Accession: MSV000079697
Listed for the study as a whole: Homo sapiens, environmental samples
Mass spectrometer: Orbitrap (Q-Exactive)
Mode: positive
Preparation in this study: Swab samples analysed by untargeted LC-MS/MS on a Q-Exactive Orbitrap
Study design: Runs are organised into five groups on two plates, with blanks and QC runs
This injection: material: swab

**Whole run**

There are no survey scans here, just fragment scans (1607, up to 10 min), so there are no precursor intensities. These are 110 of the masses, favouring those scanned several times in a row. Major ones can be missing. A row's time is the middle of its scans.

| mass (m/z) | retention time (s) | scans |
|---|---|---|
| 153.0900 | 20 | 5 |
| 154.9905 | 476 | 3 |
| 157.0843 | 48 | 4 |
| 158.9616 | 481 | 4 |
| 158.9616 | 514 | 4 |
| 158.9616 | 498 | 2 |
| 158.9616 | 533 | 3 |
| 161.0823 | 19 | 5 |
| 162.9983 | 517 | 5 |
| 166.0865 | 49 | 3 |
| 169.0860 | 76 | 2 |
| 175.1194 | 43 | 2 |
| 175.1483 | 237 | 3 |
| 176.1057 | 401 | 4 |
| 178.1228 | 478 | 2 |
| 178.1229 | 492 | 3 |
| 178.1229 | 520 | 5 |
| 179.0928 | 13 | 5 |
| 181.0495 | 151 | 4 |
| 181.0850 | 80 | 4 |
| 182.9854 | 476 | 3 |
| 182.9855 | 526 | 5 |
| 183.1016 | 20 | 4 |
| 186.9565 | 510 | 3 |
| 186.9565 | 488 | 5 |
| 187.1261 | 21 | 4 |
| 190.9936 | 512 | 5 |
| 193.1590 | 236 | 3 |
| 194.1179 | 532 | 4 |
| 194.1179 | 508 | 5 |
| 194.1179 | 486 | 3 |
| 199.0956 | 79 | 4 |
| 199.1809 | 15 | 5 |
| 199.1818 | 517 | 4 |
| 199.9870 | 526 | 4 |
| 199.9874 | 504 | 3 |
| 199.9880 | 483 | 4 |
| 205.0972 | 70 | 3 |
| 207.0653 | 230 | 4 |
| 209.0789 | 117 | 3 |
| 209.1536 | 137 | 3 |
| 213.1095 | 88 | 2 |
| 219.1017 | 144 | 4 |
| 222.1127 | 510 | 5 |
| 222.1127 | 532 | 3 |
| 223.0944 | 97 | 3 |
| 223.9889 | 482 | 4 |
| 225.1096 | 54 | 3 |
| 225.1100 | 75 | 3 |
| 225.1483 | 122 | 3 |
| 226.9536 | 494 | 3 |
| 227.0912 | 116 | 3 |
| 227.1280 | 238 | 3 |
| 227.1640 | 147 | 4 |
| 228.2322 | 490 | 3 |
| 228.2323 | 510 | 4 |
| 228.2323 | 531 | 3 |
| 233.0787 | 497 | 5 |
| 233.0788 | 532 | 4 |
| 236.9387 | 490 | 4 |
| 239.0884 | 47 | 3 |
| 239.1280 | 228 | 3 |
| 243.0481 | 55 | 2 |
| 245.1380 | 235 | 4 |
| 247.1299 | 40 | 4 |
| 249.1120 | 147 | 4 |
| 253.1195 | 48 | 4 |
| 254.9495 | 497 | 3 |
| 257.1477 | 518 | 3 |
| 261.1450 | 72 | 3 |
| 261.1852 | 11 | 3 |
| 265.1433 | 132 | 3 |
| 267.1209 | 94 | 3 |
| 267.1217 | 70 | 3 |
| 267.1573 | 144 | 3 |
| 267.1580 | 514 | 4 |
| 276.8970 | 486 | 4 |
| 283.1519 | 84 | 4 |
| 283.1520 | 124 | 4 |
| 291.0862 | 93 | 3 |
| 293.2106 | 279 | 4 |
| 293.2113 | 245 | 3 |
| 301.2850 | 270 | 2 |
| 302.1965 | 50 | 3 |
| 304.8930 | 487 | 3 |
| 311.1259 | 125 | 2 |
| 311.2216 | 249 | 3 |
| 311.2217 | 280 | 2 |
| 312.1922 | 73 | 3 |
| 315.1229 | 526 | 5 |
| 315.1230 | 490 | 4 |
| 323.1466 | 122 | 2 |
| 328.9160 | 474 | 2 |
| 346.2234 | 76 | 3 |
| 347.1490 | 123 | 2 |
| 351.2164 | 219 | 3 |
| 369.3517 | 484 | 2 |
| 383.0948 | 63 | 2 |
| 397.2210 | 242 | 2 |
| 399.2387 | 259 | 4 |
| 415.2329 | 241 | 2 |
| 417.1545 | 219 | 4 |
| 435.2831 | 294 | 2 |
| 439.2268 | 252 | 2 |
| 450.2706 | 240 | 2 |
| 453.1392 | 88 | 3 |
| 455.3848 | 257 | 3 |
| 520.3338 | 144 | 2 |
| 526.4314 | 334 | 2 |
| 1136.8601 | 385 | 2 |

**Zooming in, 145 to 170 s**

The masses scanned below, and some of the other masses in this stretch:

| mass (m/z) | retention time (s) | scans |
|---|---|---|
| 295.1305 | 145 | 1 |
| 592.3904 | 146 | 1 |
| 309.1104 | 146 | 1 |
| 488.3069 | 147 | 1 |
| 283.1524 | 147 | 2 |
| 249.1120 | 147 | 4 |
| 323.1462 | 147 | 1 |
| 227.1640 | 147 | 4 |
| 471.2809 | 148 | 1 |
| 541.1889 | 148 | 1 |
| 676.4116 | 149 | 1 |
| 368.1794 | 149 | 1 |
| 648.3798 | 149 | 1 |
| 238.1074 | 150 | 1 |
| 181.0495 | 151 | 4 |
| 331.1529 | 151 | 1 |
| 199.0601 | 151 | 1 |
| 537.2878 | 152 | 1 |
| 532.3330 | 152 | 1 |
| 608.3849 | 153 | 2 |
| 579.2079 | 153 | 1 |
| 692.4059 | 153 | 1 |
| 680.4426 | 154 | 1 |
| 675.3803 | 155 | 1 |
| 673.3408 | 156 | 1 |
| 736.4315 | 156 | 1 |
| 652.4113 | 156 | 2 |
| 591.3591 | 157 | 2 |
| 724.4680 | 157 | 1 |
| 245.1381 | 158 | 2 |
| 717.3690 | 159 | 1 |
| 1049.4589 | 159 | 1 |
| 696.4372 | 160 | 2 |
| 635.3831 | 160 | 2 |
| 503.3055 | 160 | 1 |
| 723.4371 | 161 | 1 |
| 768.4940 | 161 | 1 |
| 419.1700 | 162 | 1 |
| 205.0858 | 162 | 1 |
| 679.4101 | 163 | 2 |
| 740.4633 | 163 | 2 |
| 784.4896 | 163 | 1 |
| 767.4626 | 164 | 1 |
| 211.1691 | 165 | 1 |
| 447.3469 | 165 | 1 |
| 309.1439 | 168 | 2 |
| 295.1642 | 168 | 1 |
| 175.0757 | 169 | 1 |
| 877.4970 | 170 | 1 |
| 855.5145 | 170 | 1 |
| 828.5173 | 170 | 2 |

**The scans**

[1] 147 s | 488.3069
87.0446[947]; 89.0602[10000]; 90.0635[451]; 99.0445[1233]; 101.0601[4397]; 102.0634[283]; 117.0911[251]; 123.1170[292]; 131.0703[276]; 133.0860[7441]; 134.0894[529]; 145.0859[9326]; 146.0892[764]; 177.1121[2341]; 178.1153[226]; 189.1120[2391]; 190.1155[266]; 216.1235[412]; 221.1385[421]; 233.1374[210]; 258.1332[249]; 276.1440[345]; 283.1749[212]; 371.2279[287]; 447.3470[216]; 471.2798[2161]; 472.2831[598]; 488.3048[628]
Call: Mass differences fit NH3 to 471.2798. Assigned product ions: 189.1120 C9H17O4+, 177.1121 C8H17O4+, 145.0859 C7H13O3+, 133.0860 C6H13O3+, 101.0601 C5H9O2+, 89.0602 C4H9O2+. [M+NH4]+ of C21H42O11; best candidate, uncertain: CCOC(=O)CCOCCOCCOCCOCCOCCOCCOCCOCCO. Estimated probability 0.64.
Candidates for C21H42O11 [M+NH4]+, with the chance of each:
0.64 CCOC(=O)CCOCCOCCOCCOCCOCCOCCOCCOCCO
0.36 not listed

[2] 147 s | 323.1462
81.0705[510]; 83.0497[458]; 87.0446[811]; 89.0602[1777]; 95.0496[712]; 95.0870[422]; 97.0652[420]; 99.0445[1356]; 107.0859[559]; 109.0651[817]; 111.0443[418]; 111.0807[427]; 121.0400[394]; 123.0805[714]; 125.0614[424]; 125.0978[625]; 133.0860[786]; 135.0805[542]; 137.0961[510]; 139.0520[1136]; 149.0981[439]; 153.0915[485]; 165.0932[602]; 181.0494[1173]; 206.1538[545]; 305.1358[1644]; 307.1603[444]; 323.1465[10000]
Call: Mass differences fit H2O to 305.1358. Fragment formulas: 305.1358 C15H22NaO5+, 181.0494 C9H9O4+, 109.0651 C7H9O+, 99.0445 C5H7O2+, 89.0602 C4H9O2+, 87.0446 C4H7O2+. Likely formula C15H24O6 ([M+Na]+, ion C15H24NaO6+). Estimated probability 0.84.

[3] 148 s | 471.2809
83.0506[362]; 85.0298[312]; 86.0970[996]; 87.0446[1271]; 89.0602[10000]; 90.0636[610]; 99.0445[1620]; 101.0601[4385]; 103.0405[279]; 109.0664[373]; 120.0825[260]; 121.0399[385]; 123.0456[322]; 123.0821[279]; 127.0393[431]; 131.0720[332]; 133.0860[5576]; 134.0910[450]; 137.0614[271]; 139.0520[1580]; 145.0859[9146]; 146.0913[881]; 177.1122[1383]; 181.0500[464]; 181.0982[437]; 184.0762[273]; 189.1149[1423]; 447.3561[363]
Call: Appears at about the same time as scan 1, and the two masses fit one molecule, C21H42O11, as [M+NH4]+ there and [M+H]+ here. The ion is then C21H43O11+.

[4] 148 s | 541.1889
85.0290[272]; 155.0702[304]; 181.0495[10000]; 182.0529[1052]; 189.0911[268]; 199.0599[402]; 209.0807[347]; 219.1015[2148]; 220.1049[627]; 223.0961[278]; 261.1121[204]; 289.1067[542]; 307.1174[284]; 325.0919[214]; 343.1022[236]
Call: Likely formula C23H34O13 ([M+Na]+, ion C23H34NaO13+). This scan alone may not settle the call. Estimated probability 0.86.

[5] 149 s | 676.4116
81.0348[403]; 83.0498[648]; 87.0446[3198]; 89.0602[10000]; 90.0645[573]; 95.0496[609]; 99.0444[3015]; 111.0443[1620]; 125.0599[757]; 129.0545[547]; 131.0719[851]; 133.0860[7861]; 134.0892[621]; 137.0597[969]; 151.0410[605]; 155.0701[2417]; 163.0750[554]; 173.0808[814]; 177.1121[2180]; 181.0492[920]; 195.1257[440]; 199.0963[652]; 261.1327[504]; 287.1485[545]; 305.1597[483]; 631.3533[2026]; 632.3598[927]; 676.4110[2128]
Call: Mass differences fit C2H7N to 631.3533. Best ion formula, uncertain: C30H62NO15+. Estimated probability 0.59.
Candidates for C30H58O15 [M+NH4]+, with the chance of each:
0.12 CCOCCOCCOCCOCCOCCOC1COC2C(OCCOCCOCCOCCOCCOCCO)COC12 (in silico)
0.88 not listed

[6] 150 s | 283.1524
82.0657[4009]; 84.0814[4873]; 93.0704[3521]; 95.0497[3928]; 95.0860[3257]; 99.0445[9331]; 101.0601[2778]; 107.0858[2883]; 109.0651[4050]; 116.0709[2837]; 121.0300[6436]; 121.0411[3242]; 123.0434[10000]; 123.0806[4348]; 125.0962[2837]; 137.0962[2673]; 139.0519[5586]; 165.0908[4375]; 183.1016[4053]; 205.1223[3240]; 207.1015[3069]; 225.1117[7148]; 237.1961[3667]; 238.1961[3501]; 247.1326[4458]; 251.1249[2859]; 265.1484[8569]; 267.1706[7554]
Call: Mass differences fit 2 H2O to 247.1326. Fragments with one fitting formula: 123.0806 C8H11O+, 109.0651 C7H9O+, 99.0445 C5H7O2+, 84.0814 C5H10N+, 82.0657 C5H8N+. Often a marker: 84.0814 (lysine or pipecolate immonium); isomers are possible. No formula scored well. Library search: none.

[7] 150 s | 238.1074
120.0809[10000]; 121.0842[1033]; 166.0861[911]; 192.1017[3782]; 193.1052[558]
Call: Mass differences fit CH2O2 to 192.1017. Assigned product ions: 192.1017 C11H14NO2+, 120.0809 C8H10N+. [M+H]+ of C12H15NO4; best candidate, uncertain: N-lactoyl-phenylalanine, CC(O)C(=O)NC(Cc1ccccc1)C(=O)O. Estimated probability 0.60. Class: Carboxylic acids and derivatives.
Candidates for C12H15NO4 [M+H]+, with the chance of each:
0.60 N-lactoyl-phenylalanine, CC(O)C(=O)NC(Cc1ccccc1)C(=O)O
0.07 3-hydroxypropionyl phenylalanine, O=C(CCO)NC(Cc1ccccc1)C(=O)O
0.33 not listed

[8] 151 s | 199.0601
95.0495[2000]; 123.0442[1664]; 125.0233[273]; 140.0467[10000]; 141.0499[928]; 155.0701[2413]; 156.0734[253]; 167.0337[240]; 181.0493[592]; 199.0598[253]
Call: The precursor loses H2O (water) to 181.0493, CO2 (carbon dioxide) to 155.0701. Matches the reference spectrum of Syringic acid. Formula C9H10O5, ion [M+H]+, structure COc1cc(C(=O)O)cc(OC)c1O. Compound class: Benzenoids / Benzene and substituted derivatives.

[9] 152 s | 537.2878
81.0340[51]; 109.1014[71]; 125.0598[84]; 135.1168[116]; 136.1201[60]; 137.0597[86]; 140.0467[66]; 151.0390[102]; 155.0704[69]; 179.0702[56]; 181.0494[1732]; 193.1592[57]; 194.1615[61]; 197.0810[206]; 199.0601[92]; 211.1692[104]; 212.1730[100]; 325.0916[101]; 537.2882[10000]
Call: [M+Na]+ of C23H46O12; best candidate, uncertain: CCOC(=O)CCOCCOCCOCCOCCOCCOCCOCCOCCOCCO. This ion alone may not settle the call. Estimated probability 0.59.

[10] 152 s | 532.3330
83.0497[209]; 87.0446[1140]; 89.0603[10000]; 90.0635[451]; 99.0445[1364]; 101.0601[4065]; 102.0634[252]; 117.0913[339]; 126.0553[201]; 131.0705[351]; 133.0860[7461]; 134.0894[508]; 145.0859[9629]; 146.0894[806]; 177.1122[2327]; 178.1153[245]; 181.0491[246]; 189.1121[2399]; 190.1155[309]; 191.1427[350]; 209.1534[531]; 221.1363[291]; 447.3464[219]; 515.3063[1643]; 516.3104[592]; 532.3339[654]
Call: Comes out with scan 9, and together they fit one molecule, C23H46O12, as [M+Na]+ there and [M+NH4]+ here. Mass differences fit NH3 to 515.3063. [M+NH4]+ of C23H46O12; best candidate, uncertain: CCOC(=O)CCOCCOCCOCCOCCOCCOCCOCCOCCOCCO. Estimated probability 0.63. Class: Carboxylic acids and derivatives.
Candidates for C23H46O12 [M+NH4]+, with the chance of each:
0.63 CCOC(=O)CCOCCOCCOCCOCCOCCOCCOCCOCCOCCO
0.06 OCCOCCOCCOCCOCCOCCOCCOCCOCCOCCOCC1CO1
0.31 not listed

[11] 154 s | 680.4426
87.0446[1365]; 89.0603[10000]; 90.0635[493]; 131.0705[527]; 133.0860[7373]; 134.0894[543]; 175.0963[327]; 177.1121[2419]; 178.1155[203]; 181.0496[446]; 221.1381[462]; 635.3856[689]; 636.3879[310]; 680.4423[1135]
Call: Fragment formulas: 177.1121 C8H17O4+, 133.0860 C6H13O3+, 89.0603 C4H9O2+. Likely formula C30H62O15 ([M+NH4]+, ion C30H66NO15+). Estimated probability 0.87. Class: Organooxygen compounds.
Candidates for C30H62O15 [M+NH4]+, with the chance of each:
0.43 CCOCCOCCOCCOCCOCCOCCOCCOCCOCCOCCOCCOCCOCCOCCO
0.17 OCCOCCOCCOCCOCCOCCOCCCCOCCOCCOCCOCCOCCOCCOCCO
0.40 not listed

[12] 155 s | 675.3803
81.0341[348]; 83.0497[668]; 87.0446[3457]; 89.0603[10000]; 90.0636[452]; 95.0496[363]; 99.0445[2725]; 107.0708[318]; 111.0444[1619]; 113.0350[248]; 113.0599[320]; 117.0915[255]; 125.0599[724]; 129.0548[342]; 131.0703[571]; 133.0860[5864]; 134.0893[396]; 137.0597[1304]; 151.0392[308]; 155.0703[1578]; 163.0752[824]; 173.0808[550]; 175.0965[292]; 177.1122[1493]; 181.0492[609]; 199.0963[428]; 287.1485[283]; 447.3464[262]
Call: Assigned product ions: 155.0703 C8H11O3+, 133.0860 C6H13O3+, 111.0444 C6H7O2+, 99.0445 C5H7O2+, 89.0603 C4H9O2+, 87.0446 C4H7O2+. Best ion formula, uncertain: C30H59O16+. Estimated probability 0.72.

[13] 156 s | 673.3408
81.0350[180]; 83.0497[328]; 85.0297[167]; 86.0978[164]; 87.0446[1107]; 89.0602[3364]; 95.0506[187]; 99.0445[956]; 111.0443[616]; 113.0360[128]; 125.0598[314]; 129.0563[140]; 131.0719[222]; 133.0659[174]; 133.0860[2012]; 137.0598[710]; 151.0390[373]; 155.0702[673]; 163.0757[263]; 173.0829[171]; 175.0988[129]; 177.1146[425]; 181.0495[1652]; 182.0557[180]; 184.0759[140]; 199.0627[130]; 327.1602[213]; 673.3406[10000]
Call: [M+K]+ of C28H58O15, probably HO-PEG14-OH, OCCOCCOCCOCCOCCOCCOCCOCCOCCOCCOCCOCCOCCOCCO. Estimated probability 0.71. Class: Organooxygen compounds. This ion alone may not settle the call.

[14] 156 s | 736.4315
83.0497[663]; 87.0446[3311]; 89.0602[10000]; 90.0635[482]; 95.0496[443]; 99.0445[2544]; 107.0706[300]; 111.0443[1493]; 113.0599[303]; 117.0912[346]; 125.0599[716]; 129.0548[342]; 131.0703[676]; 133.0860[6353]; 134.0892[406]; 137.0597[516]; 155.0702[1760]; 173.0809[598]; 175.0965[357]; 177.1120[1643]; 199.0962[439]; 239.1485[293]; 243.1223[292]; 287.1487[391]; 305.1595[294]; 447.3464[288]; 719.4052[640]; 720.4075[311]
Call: Peaks explained: 133.0860 C6H13O3+, 89.0602 C4H9O2+, 87.0446 C4H7O2+. Likely formula C32H62O17 ([M+NH4]+, ion C32H66NO17+). Estimated probability 0.87.
Candidates for C32H62O17 [M+NH4]+, with the chance of each:
0.12 OCCOCCOCCOCCOCCOCCOCCOC1COC2C(OCCOCCOCCOCCOCCOCCO)COC12 (in silico)
0.88 not listed

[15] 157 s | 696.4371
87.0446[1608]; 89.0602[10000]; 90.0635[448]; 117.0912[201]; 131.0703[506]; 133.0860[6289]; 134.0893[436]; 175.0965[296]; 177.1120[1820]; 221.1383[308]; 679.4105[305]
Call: [M+NH4]+ of C30H62O16, probably HO-PEG15-OH, OCCOCCOCCOCCOCCOCCOCCOCCOCCOCCOCCOCCOCCOCCOCCO. Estimated probability 0.89. Class: Organooxygen compounds.
Candidates for C30H62O16 [M+NH4]+, with the chance of each:
0.89 HO-PEG15-OH, OCCOCCOCCOCCOCCOCCOCCOCCOCCOCCOCCOCCOCCOCCOCCO
0.11 not listed

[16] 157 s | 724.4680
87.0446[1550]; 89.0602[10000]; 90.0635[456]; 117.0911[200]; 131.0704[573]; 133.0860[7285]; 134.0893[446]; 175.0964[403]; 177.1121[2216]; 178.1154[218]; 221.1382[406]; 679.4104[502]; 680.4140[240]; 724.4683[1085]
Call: Peaks explained: 133.0860 C6H13O3+, 89.0602 C4H9O2+. Best ion formula, uncertain: C32H70NO16+. Estimated probability 0.59.
Candidates for C32H66O16 [M+NH4]+, with the chance of each:
0.11 OCCOCCOCCOCCOCCOCCOCCOCCCCOCCOCCOCCOCCOCCOCCOCCO (in silico)
0.04 CCOCCOCCOCCOCCOCCOCCOCCOCCOCCOCCOCCOCCOCCOCCOCCO
0.85 not listed

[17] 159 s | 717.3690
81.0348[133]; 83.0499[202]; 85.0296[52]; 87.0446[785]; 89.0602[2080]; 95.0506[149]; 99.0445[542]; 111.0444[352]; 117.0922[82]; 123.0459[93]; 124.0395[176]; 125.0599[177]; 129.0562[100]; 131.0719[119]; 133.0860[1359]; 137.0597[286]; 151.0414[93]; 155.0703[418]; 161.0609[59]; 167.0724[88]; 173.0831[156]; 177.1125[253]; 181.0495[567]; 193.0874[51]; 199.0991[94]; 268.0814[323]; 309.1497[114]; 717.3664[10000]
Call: Elutes with scan 15, and the two masses fit one molecule, C30H62O16, as [M+NH4]+ there and [M+K]+ here. Without that clue: Fragments with one fitting formula: 133.0860 C6H13O3+, 111.0444 C6H7O2+, 99.0445 C5H7O2+, 89.0602 C4H9O2+, 87.0446 C4H7O2+. Often a marker: 133.0860 (polyethylene glycol unit), 89.0602 (polyethylene glycol unit); isomers are possible. No formula scored well. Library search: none.

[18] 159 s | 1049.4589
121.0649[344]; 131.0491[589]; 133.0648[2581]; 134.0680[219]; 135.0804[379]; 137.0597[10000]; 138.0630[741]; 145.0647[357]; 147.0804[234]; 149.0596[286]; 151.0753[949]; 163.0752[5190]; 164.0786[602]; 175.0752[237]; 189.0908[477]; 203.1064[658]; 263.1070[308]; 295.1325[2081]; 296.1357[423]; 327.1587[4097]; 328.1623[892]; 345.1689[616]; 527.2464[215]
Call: Fragment formulas: 327.1587 C20H23O4+, 163.0752 C10H11O2+, 137.0597 C8H9O2+, 133.0648 C9H9O+. Best ion formula, uncertain: C52H73O22+. Estimated probability 0.89.

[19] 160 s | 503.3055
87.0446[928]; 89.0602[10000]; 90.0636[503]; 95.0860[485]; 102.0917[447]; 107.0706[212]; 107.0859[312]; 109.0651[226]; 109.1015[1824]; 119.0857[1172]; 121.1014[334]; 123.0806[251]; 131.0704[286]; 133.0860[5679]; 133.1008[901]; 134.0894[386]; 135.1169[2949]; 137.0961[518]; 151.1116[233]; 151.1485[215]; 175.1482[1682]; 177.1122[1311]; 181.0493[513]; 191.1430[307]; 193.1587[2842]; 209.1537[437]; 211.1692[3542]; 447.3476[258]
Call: Assigned ions: 211.1692 C13H23O2+, 135.1169 C10H15+, 133.0860 C6H13O3+, 89.0602 C4H9O2+. [M+H]+ of C22H46O12; probably undecaethylene glycol, OCCOCCOCCOCCOCCOCCOCCOCCOCCOCCOCCO or a near isomer. Estimated probability 0.82. Class: Organooxygen compounds.
Candidates for C22H46O12 [M+H]+, with the chance of each:
0.44 undecaethylene glycol, OCCOCCOCCOCCOCCOCCOCCOCCOCCOCCOCCO
0.56 not listed

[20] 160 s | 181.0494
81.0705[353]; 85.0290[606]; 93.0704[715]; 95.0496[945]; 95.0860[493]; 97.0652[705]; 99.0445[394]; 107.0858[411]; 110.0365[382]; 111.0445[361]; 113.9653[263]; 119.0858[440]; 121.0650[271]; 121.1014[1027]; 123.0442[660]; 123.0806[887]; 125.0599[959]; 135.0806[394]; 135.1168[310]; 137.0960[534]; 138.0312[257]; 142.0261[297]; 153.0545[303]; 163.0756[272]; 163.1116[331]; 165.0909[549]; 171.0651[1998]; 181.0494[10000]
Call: Comes out with scan 8, and the two masses fit one molecule, C9H10O5, as [M+H]+ there and [M+H-H2O]+ here. So this ion is probably C9H9O4+.

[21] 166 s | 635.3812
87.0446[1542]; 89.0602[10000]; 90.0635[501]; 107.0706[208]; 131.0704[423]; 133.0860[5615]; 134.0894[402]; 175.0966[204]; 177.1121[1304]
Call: Elutes with scan 13, and the two masses fit one molecule, C28H58O15, as [M+K]+ there and [M+H]+ here. Peaks explained: 177.1121 C8H17O4+, 133.0860 C6H13O3+, 89.0602 C4H9O2+, 87.0446 C4H7O2+. [M+H]+ of C28H58O15, probably HO-PEG14-OH, OCCOCCOCCOCCOCCOCCOCCOCCOCCOCCOCCOCCOCCOCCO. Estimated probability 0.83. Class: Organooxygen compounds.
Candidates for C28H58O15 [M+H]+, with the chance of each:
0.83 HO-PEG14-OH, OCCOCCOCCOCCOCCOCCOCCOCCOCCOCCOCCOCCOCCOCCO
0.17 not listed

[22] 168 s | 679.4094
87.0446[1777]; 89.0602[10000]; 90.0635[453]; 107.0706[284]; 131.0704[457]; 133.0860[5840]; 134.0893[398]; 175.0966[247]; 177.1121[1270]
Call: Appears at about the same time as scan 15, and the two masses fit one molecule, C30H62O16, as [M+NH4]+ there and [M+H]+ here. Fragment formulas: 133.0860 C6H13O3+, 89.0602 C4H9O2+. [M+H]+ of C30H62O16, probably HO-PEG15-OH, OCCOCCOCCOCCOCCOCCOCCOCCOCCOCCOCCOCCOCCOCCOCCO. Estimated probability 0.86. Class: Organooxygen compounds.
Candidates for C30H62O16 [M+H]+, with the chance of each:
0.86 HO-PEG15-OH, OCCOCCOCCOCCOCCOCCOCCOCCOCCOCCOCCOCCOCCOCCOCCO
0.14 not listed

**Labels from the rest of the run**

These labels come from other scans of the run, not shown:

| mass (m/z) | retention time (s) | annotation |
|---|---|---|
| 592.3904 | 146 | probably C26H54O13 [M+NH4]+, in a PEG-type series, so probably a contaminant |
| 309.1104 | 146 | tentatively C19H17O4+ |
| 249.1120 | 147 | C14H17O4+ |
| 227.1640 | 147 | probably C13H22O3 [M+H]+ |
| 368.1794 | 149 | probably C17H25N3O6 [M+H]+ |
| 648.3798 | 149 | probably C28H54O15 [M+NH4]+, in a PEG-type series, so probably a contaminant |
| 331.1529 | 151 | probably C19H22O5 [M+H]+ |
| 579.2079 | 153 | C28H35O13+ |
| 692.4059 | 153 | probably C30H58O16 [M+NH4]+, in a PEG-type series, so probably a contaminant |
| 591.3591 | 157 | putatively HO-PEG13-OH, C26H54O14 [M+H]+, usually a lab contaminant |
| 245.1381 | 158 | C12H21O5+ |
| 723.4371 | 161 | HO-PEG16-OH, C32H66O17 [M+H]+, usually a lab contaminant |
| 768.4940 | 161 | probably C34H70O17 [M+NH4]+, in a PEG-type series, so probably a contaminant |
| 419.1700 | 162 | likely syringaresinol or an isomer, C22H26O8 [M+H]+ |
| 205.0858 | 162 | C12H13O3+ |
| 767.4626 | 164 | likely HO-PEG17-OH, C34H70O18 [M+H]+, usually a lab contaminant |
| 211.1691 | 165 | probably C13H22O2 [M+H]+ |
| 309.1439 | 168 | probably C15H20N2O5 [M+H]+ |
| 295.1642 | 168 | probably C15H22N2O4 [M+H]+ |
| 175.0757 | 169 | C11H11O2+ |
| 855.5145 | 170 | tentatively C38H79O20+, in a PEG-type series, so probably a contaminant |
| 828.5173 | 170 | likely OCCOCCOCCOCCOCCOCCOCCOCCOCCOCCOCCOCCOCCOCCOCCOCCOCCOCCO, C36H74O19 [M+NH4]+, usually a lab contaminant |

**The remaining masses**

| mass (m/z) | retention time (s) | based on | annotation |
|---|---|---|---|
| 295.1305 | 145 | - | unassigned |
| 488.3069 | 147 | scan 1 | tentatively CCOC(=O)CCOCCOCCOCCOCCOCCOCCOCCOCCO, C21H42O11 [M+NH4]+, usually a lab contaminant |
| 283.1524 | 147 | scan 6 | unassigned |
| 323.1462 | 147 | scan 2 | probably C15H24O6 [M+Na]+ |
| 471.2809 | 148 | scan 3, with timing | probably [M+H]+ of the molecule that gives 488.3069 (tentatively CCOC(=O)CCOCCOCCOCCOCCOCCOCCOCCOCCO), usually a lab contaminant |
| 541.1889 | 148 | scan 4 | probably C23H34O13 [M+Na]+ |
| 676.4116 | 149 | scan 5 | tentatively C30H62NO15+, in a PEG-type series, so probably a contaminant |
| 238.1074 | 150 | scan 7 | tentatively N-lactoyl-phenylalanine, C12H15NO4 [M+H]+ |
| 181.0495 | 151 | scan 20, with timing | probably [M+H-H2O]+ of the molecule that gives 199.0601 (putatively Syringic acid) |
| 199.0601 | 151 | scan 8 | putatively Syringic acid, C9H10O5 [M+H]+ |
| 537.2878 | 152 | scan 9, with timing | probably [M+Na]+ of the molecule that gives 532.3330 (tentatively CCOC(=O)CCOCCOCCOCCOCCOCCOCCOCCOCCOCCO), usually a lab contaminant |
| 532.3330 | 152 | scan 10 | tentatively CCOC(=O)CCOCCOCCOCCOCCOCCOCCOCCOCCOCCO, C23H46O12 [M+NH4]+, usually a lab contaminant |
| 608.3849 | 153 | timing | probably [M+NH4]+ of the molecule that gives 591.3591 (putatively HO-PEG13-OH), usually a lab contaminant |
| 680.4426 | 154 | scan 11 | probably C30H62O15 [M+NH4]+, in a PEG-type series, so probably a contaminant |
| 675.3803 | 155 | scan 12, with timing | probably [M+H]+ of the molecule that gives 692.4059 (C30H58O16), in a PEG-type series, so probably a contaminant |
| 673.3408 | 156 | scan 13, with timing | probably [M+K]+ of the molecule that gives 635.3831 (likely HO-PEG14-OH), usually a lab contaminant |
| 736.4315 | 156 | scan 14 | probably C32H62O17 [M+NH4]+, in a PEG-type series, so probably a contaminant |
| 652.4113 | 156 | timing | probably [M+NH4]+ of the molecule that gives 635.3831 (likely HO-PEG14-OH), usually a lab contaminant |
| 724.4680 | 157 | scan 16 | tentatively C32H70NO16+, in a PEG-type series, so probably a contaminant |
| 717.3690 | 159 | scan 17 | unassigned |
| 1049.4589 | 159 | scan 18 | tentatively C52H73O22+ |
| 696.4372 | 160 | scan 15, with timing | probably [M+NH4]+ of the molecule that gives 679.4101 (likely HO-PEG15-OH), usually a lab contaminant |
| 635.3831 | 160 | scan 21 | likely HO-PEG14-OH, C28H58O15 [M+H]+, usually a lab contaminant |
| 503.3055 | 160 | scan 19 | likely undecaethylene glycol or an isomer, C22H46O12 [M+H]+, usually a lab contaminant |
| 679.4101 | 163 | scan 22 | likely HO-PEG15-OH, C30H62O16 [M+H]+, usually a lab contaminant |
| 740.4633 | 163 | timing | probably [M+NH4]+ of the molecule that gives 723.4371 (HO-PEG16-OH), usually a lab contaminant |
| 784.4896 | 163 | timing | probably [M+NH4]+ of the molecule that gives 767.4626 (likely HO-PEG17-OH), usually a lab contaminant |
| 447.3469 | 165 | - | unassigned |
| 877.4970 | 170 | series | likely an ethoxylated polymer, one of a series with steps of C2H4O |

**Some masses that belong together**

- At 147 s, 2 masses probably come from one molecule, tentatively CCOC(=O)CCOCCOCCOCCOCCOCCOCCOCCOCCO (C21H42O11), usually a lab contaminant: 488.3069 [M+NH4]+ and 471.2809 [M+H]+.
- At 151 s, 2 masses probably come from one molecule, putatively Syringic acid (C9H10O5): 199.0601 [M+H]+ and 181.0495 [M+H-H2O]+.
- At 152 s, 2 masses probably come from one molecule, tentatively CCOC(=O)CCOCCOCCOCCOCCOCCOCCOCCOCCOCCO (C23H46O12), usually a lab contaminant: 532.3330 [M+NH4]+ and 537.2878 [M+Na]+.
- At 153 s, 2 masses probably come from one molecule, C30H58O16, in a PEG-type series, so probably a contaminant: 692.4059 [M+NH4]+ and 675.3803 [M+H]+.
- At 157 s, 2 masses probably come from one molecule, putatively HO-PEG13-OH (C26H54O14), usually a lab contaminant: 591.3591 [M+H]+ and 608.3849 [M+NH4]+.
- At 160 s, 3 masses probably come from one molecule, likely HO-PEG14-OH (C28H58O15), usually a lab contaminant: 635.3831 [M+H]+, 652.4113 [M+NH4]+ and 673.3408 [M+K]+.
- At 161 s, 2 masses probably come from one molecule, HO-PEG16-OH (C32H66O17), usually a lab contaminant: 723.4371 [M+H]+ and 740.4633 [M+NH4]+.
- At 163 s, 2 masses probably come from one molecule, likely HO-PEG15-OH (C30H62O16), usually a lab contaminant: 679.4101 [M+H]+ and 696.4372 [M+NH4]+.
- At 164 s, 2 masses probably come from one molecule, likely HO-PEG17-OH (C34H70O18), usually a lab contaminant: 767.4626 [M+H]+ and 784.4896 [M+NH4]+.